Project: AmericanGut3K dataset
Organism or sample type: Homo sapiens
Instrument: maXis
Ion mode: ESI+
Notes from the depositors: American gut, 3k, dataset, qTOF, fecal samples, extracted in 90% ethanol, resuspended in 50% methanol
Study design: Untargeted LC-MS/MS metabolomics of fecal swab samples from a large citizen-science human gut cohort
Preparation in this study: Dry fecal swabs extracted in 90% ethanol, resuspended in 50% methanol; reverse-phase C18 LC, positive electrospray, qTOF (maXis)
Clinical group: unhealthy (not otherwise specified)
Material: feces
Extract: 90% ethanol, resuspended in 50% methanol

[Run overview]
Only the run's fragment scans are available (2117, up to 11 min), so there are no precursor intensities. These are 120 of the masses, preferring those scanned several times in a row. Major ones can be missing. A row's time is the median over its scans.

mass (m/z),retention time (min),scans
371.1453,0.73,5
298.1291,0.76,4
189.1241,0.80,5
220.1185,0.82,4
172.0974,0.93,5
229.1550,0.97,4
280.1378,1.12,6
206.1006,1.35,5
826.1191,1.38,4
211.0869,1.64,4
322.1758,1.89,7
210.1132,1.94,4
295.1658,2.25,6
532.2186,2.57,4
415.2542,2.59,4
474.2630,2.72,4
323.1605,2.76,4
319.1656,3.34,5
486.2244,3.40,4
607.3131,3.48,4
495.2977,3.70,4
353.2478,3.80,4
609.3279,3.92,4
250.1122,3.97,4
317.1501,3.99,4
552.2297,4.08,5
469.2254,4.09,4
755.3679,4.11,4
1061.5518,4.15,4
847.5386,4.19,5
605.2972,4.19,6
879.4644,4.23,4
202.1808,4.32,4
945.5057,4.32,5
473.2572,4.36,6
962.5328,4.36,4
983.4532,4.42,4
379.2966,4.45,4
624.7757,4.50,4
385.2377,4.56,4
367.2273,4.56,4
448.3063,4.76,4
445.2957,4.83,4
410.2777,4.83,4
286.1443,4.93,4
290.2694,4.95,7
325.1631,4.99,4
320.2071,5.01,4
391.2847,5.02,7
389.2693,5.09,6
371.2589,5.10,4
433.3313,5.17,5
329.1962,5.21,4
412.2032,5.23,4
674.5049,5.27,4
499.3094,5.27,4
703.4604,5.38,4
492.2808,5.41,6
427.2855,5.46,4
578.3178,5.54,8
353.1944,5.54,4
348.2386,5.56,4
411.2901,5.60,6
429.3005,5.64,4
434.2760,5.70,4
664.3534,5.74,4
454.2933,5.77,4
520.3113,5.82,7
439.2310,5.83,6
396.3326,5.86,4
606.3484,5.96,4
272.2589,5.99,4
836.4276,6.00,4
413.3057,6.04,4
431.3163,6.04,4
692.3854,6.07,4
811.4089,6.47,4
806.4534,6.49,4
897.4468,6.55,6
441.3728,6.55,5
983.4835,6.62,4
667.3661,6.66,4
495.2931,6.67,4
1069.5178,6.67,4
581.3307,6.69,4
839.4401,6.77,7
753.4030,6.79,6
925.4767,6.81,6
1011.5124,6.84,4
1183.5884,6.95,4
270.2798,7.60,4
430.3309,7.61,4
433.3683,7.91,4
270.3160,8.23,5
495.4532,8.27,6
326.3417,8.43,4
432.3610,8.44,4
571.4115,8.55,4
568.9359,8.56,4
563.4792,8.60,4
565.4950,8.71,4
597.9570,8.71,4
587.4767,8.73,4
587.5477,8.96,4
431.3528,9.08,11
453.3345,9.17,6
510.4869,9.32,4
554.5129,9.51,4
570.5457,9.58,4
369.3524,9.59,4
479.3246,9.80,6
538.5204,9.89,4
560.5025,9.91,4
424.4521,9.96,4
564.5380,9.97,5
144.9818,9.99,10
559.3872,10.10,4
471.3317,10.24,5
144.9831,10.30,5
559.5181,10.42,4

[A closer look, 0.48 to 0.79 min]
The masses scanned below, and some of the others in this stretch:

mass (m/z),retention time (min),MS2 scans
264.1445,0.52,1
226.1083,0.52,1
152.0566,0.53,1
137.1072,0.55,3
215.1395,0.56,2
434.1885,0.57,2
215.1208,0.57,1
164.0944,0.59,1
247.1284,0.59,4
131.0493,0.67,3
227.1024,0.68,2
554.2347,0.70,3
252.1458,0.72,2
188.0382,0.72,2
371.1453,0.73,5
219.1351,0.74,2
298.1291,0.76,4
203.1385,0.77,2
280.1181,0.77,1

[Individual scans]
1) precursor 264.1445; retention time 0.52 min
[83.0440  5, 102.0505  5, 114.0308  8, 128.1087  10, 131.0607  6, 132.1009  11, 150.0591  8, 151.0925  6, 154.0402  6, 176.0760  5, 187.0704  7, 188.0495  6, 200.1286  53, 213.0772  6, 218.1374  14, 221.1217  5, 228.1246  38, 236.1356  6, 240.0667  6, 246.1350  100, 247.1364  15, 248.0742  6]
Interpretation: Ion formula C11H22NO6+; adduct and structure open. This scan alone may not settle the call.

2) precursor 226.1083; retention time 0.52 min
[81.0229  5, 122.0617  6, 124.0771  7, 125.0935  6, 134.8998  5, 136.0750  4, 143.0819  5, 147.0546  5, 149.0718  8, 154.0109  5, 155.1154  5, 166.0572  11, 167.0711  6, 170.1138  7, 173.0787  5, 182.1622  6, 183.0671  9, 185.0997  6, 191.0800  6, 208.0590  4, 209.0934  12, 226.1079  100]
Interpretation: Tentative composition C11H16NO4+. This scan alone may not settle the call.

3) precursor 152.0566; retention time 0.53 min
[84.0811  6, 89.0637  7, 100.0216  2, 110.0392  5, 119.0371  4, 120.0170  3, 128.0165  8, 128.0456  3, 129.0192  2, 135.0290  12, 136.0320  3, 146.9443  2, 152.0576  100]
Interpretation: Ion formula C5H6N5O+; adduct and structure open.

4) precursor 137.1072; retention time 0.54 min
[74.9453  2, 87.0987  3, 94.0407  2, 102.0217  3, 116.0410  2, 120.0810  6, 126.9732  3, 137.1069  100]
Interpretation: Likely formula C8H12N2 ([M+H]+, ion C8H13N2+).

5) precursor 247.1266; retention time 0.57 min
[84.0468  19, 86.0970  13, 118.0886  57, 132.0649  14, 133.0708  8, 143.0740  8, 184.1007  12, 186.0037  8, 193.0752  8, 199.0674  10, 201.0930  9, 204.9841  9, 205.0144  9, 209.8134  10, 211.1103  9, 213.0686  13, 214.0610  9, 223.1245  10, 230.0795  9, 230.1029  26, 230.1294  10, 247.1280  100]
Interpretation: Fragments with one fitting formula: 132.0649 C5H10NO3+, 86.0970 C5H12N+. Often a marker: 86.0970 (leucine or isoleucine immonium); isomers are possible. No formula scored well. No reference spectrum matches.

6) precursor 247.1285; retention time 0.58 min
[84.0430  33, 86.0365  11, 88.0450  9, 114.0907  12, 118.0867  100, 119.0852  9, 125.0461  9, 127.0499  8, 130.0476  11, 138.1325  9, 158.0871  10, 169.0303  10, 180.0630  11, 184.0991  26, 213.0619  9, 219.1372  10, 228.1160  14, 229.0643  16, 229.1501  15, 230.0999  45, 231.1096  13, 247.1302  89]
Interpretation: Likely formula C10H18N2O5 ([M+H]+, ion C10H19N2O5+).

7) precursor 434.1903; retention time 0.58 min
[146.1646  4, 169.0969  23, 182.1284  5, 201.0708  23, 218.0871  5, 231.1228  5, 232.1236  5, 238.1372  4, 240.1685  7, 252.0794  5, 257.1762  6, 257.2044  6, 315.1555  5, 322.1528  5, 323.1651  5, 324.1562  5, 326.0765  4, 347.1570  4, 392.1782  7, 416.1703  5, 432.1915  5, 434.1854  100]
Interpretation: Neutral losses: C2H2O to 392.1782. Fragments with one fitting formula: 146.1646 C7H20N3+. No formula scored well. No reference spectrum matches.

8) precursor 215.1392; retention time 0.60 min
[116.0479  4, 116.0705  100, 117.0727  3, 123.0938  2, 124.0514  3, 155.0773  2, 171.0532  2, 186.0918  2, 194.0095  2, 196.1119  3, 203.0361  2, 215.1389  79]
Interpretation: Likely formula C10H18N2O3 ([M+H]+, ion C10H19N2O3+).
Chance of each structure for C10H18N2O3 [M+H]+:
Valylproline, CC(C)C(N)C(=O)N1CCCC1C(=O)O: 0.15
other: 0.85
Peak formulas, by exact mass:
m/z 116.0705 C5H10NO2+ loss of C5H9NO
m/z 215.1389 C10H19N2O3+ (precursor)

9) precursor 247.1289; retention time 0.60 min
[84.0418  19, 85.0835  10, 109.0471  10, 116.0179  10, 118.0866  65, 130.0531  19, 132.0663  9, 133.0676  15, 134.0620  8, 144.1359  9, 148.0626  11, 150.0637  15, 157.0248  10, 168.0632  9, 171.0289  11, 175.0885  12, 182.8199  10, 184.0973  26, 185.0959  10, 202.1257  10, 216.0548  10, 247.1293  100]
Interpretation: Ion formula C10H19N2O5+; adduct and structure open. This scan alone may not settle the call.

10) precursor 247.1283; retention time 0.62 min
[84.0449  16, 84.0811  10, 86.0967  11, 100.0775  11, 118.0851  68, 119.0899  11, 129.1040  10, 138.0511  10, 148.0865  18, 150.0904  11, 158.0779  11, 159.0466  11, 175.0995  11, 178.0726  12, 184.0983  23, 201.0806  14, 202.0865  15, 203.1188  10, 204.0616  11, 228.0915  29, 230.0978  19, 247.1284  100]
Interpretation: Tentative composition C10H19N2O5+.

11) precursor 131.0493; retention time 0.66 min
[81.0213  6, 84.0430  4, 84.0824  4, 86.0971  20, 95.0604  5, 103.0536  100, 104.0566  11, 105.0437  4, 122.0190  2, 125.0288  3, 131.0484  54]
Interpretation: Neutral losses: CO to 103.0536. Fragments with one fitting formula: 103.0536 C8H7+. No formula scored well. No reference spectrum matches.

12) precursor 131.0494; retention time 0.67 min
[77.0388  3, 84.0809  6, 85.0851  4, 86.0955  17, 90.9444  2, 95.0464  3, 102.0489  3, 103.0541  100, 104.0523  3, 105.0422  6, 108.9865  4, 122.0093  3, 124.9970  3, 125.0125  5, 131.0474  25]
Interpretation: Neutral losses: CO to 103.0541. Fragments with one fitting formula: 103.0541 C8H7+, 84.0809 C5H10N+. No formula scored well. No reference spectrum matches.

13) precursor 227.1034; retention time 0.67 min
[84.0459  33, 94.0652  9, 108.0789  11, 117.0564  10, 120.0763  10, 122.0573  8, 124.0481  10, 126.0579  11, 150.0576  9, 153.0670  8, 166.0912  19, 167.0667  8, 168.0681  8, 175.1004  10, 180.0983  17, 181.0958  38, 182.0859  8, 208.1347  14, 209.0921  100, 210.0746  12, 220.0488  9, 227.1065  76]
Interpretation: Neutral losses: H2O to 209.0921. Fragments with one fitting formula: 94.0652 C6H8N+. No formula scored well. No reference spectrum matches.

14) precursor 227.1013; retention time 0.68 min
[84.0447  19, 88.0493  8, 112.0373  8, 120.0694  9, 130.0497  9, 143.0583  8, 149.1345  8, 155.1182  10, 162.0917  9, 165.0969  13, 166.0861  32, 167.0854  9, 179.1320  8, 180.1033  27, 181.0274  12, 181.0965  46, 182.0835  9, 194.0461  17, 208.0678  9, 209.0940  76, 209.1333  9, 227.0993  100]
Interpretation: Neutral losses: CH2O2 to 181.0965. Fragments with one fitting formula: 155.1182 C8H15N2O+, 130.0497 C5H8NO3+, 84.0447 C4H6NO+. Often a marker: 84.0447 (glutamate or glutamine fragment); isomers are possible. No formula scored well. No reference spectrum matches.

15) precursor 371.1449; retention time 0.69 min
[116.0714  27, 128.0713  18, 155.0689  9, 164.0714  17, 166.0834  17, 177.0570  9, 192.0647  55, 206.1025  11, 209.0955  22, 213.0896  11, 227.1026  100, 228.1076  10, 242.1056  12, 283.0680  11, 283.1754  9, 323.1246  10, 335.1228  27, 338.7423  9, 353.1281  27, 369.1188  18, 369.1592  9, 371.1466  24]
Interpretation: Ion formula C16H23N2O8+; adduct and structure open. This scan alone may not settle the call.
Peak formulas, by exact mass:
m/z 128.0713 C6H10NO2+
m/z 155.0689 C8H11O3+
m/z 192.0647 C10H10NO3+
m/z 206.1025 C8H16NO5+
m/z 209.0955 C15H13O+
m/z 213.0896 C14H13O2+
m/z 227.1026 C10H15N2O4+
m/z 242.1056 C14H14N2O2+•
m/z 283.0680 C12H13NO7+•
m/z 323.1246 C15H19N2O6+ loss of CH4O2
m/z 335.1228 C16H19N2O6+ loss of 2 H2O
m/z 371.1466 C16H23N2O8+ (precursor)

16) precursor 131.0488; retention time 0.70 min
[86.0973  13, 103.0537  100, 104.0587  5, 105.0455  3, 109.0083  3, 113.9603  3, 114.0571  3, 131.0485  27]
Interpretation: Neutral losses: CO to 103.0537. Fragments with one fitting formula: 103.0537 C8H7+. No formula scored well. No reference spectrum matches.

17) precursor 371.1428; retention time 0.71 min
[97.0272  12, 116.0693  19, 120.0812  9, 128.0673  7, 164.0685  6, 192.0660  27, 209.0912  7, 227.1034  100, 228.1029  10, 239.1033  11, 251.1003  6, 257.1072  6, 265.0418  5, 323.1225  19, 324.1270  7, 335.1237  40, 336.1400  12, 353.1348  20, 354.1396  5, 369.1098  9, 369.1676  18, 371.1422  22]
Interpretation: Tentative composition C16H23N2O8+. This scan alone may not settle the call.
Peak formulas, by exact mass:
m/z 97.0272 C5H5O2+
m/z 116.0693 C5H10NO2+
m/z 120.0812 C8H10N+
m/z 192.0660 C10H10NO3+
m/z 209.0912 C10H13N2O3+
m/z 227.1034 C10H15N2O4+
m/z 239.1033 C11H15N2O4+
m/z 323.1225 C15H19N2O6+ loss of CH4O2
m/z 335.1237 C16H19N2O6+ loss of 2 H2O
m/z 353.1348 C16H21N2O7+ loss of H2O
m/z 371.1422 C16H23N2O8+ (precursor)

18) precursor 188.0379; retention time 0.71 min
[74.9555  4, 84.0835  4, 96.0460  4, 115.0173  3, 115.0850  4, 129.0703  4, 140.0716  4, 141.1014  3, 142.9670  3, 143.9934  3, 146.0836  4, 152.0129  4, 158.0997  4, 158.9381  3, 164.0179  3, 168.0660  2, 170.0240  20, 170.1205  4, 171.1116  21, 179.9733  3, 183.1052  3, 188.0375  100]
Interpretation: No formula scored well. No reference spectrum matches.

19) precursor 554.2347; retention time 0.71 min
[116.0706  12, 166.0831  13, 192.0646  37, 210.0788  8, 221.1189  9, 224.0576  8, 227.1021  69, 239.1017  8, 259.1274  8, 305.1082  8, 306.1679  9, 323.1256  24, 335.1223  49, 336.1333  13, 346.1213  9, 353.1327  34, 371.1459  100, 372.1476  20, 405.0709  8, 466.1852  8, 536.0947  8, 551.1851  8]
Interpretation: Fragments with one fitting formula: 116.0706 C5H10NO2+. No formula scored well. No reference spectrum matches.

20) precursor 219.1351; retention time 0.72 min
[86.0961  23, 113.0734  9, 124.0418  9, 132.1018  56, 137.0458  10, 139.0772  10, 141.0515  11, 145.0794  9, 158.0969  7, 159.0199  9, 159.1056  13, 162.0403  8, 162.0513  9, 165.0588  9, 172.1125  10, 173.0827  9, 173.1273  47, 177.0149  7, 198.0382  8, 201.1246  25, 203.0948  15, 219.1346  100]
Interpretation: Tentative composition C9H19N2O4+.

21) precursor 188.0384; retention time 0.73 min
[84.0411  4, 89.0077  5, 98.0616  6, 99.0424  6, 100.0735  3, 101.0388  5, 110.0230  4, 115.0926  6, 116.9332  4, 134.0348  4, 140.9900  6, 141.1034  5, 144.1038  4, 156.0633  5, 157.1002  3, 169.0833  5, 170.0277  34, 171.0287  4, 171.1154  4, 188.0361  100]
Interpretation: Neutral losses: H2O to 170.0277. Fragments with one fitting formula: 110.0230 C5H4NO2+. No formula scored well. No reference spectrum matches.

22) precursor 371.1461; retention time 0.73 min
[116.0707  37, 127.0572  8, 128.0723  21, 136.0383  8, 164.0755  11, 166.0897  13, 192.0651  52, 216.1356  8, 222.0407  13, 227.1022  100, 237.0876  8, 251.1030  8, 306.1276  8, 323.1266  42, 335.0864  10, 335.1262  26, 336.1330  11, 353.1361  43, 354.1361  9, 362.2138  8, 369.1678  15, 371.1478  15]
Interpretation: Tentative composition C16H23N2O8+. This scan alone may not settle the call.
Peak formulas, by exact mass:
m/z 116.0707 C5H10NO2+
m/z 136.0383 C7H6NO2+
m/z 192.0651 C10H10NO3+
m/z 222.0407 C10H8NO5+
m/z 227.1022 C10H15N2O4+
m/z 237.0876 C11H13N2O4+
m/z 251.1030 C12H15N2O4+
m/z 336.1330 C16H20N2O6+•
m/z 371.1478 C16H23N2O8+ (precursor)

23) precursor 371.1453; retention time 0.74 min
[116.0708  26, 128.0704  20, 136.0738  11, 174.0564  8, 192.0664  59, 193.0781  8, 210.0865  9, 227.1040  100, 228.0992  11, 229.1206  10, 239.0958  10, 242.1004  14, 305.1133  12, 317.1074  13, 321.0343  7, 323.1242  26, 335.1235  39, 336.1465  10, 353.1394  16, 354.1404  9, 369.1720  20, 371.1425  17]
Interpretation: Ion formula C16H23N2O8+; adduct and structure open. This scan alone may not settle the call.

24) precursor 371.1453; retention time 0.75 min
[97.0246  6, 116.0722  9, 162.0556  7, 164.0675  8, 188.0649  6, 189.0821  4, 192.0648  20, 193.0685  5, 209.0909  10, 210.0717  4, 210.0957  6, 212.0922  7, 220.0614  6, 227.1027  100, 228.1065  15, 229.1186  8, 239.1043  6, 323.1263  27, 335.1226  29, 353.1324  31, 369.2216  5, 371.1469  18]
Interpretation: Ion formula C16H23N2O8+; adduct and structure open. This scan alone may not settle the call.
Peak formulas, by exact mass:
m/z 162.0556 C9H8NO2+
m/z 192.0648 C10H10NO3+
m/z 209.0909 C10H13N2O3+
m/z 210.0957 C7H16NO6+
m/z 212.0922 C10H14NO4+
m/z 220.0614 C11H10NO4+
m/z 227.1027 C10H15N2O4+
m/z 229.1186 C10H17N2O4+
m/z 335.1226 C16H19N2O6+ loss of 2 H2O
m/z 353.1324 C16H21N2O7+ loss of H2O
m/z 371.1469 C16H23N2O8+ (precursor)

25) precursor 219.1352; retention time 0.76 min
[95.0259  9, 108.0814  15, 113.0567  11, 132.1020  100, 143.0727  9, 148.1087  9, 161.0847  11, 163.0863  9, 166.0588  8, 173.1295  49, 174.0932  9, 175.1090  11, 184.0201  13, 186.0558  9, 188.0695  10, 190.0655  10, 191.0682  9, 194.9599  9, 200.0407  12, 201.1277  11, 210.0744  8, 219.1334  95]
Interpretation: Likely formula C9H18N2O4 ([M+H]+, ion C9H19N2O4+).

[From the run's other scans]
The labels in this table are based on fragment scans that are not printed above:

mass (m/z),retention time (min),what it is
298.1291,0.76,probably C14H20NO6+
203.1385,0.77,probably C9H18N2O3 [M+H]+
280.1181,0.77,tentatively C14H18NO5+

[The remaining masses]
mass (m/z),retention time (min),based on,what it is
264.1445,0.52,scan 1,probably C11H22NO6+
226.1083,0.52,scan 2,tentatively C11H16NO4+
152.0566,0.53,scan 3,probably C5H6N5O+
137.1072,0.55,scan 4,probably C8H12N2 [M+H]+
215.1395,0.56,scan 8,probably C10H18N2O3 [M+H]+
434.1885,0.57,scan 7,unknown
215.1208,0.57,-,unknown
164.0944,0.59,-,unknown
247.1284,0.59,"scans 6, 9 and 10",probably C10H18N2O5 [M+H]+
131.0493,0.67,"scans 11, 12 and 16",unknown
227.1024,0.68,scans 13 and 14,unknown
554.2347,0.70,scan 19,unknown
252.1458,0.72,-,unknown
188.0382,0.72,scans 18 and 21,unknown
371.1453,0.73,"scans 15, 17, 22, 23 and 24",probably C16H23N2O8+
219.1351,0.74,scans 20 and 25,probably C9H18N2O4 [M+H]+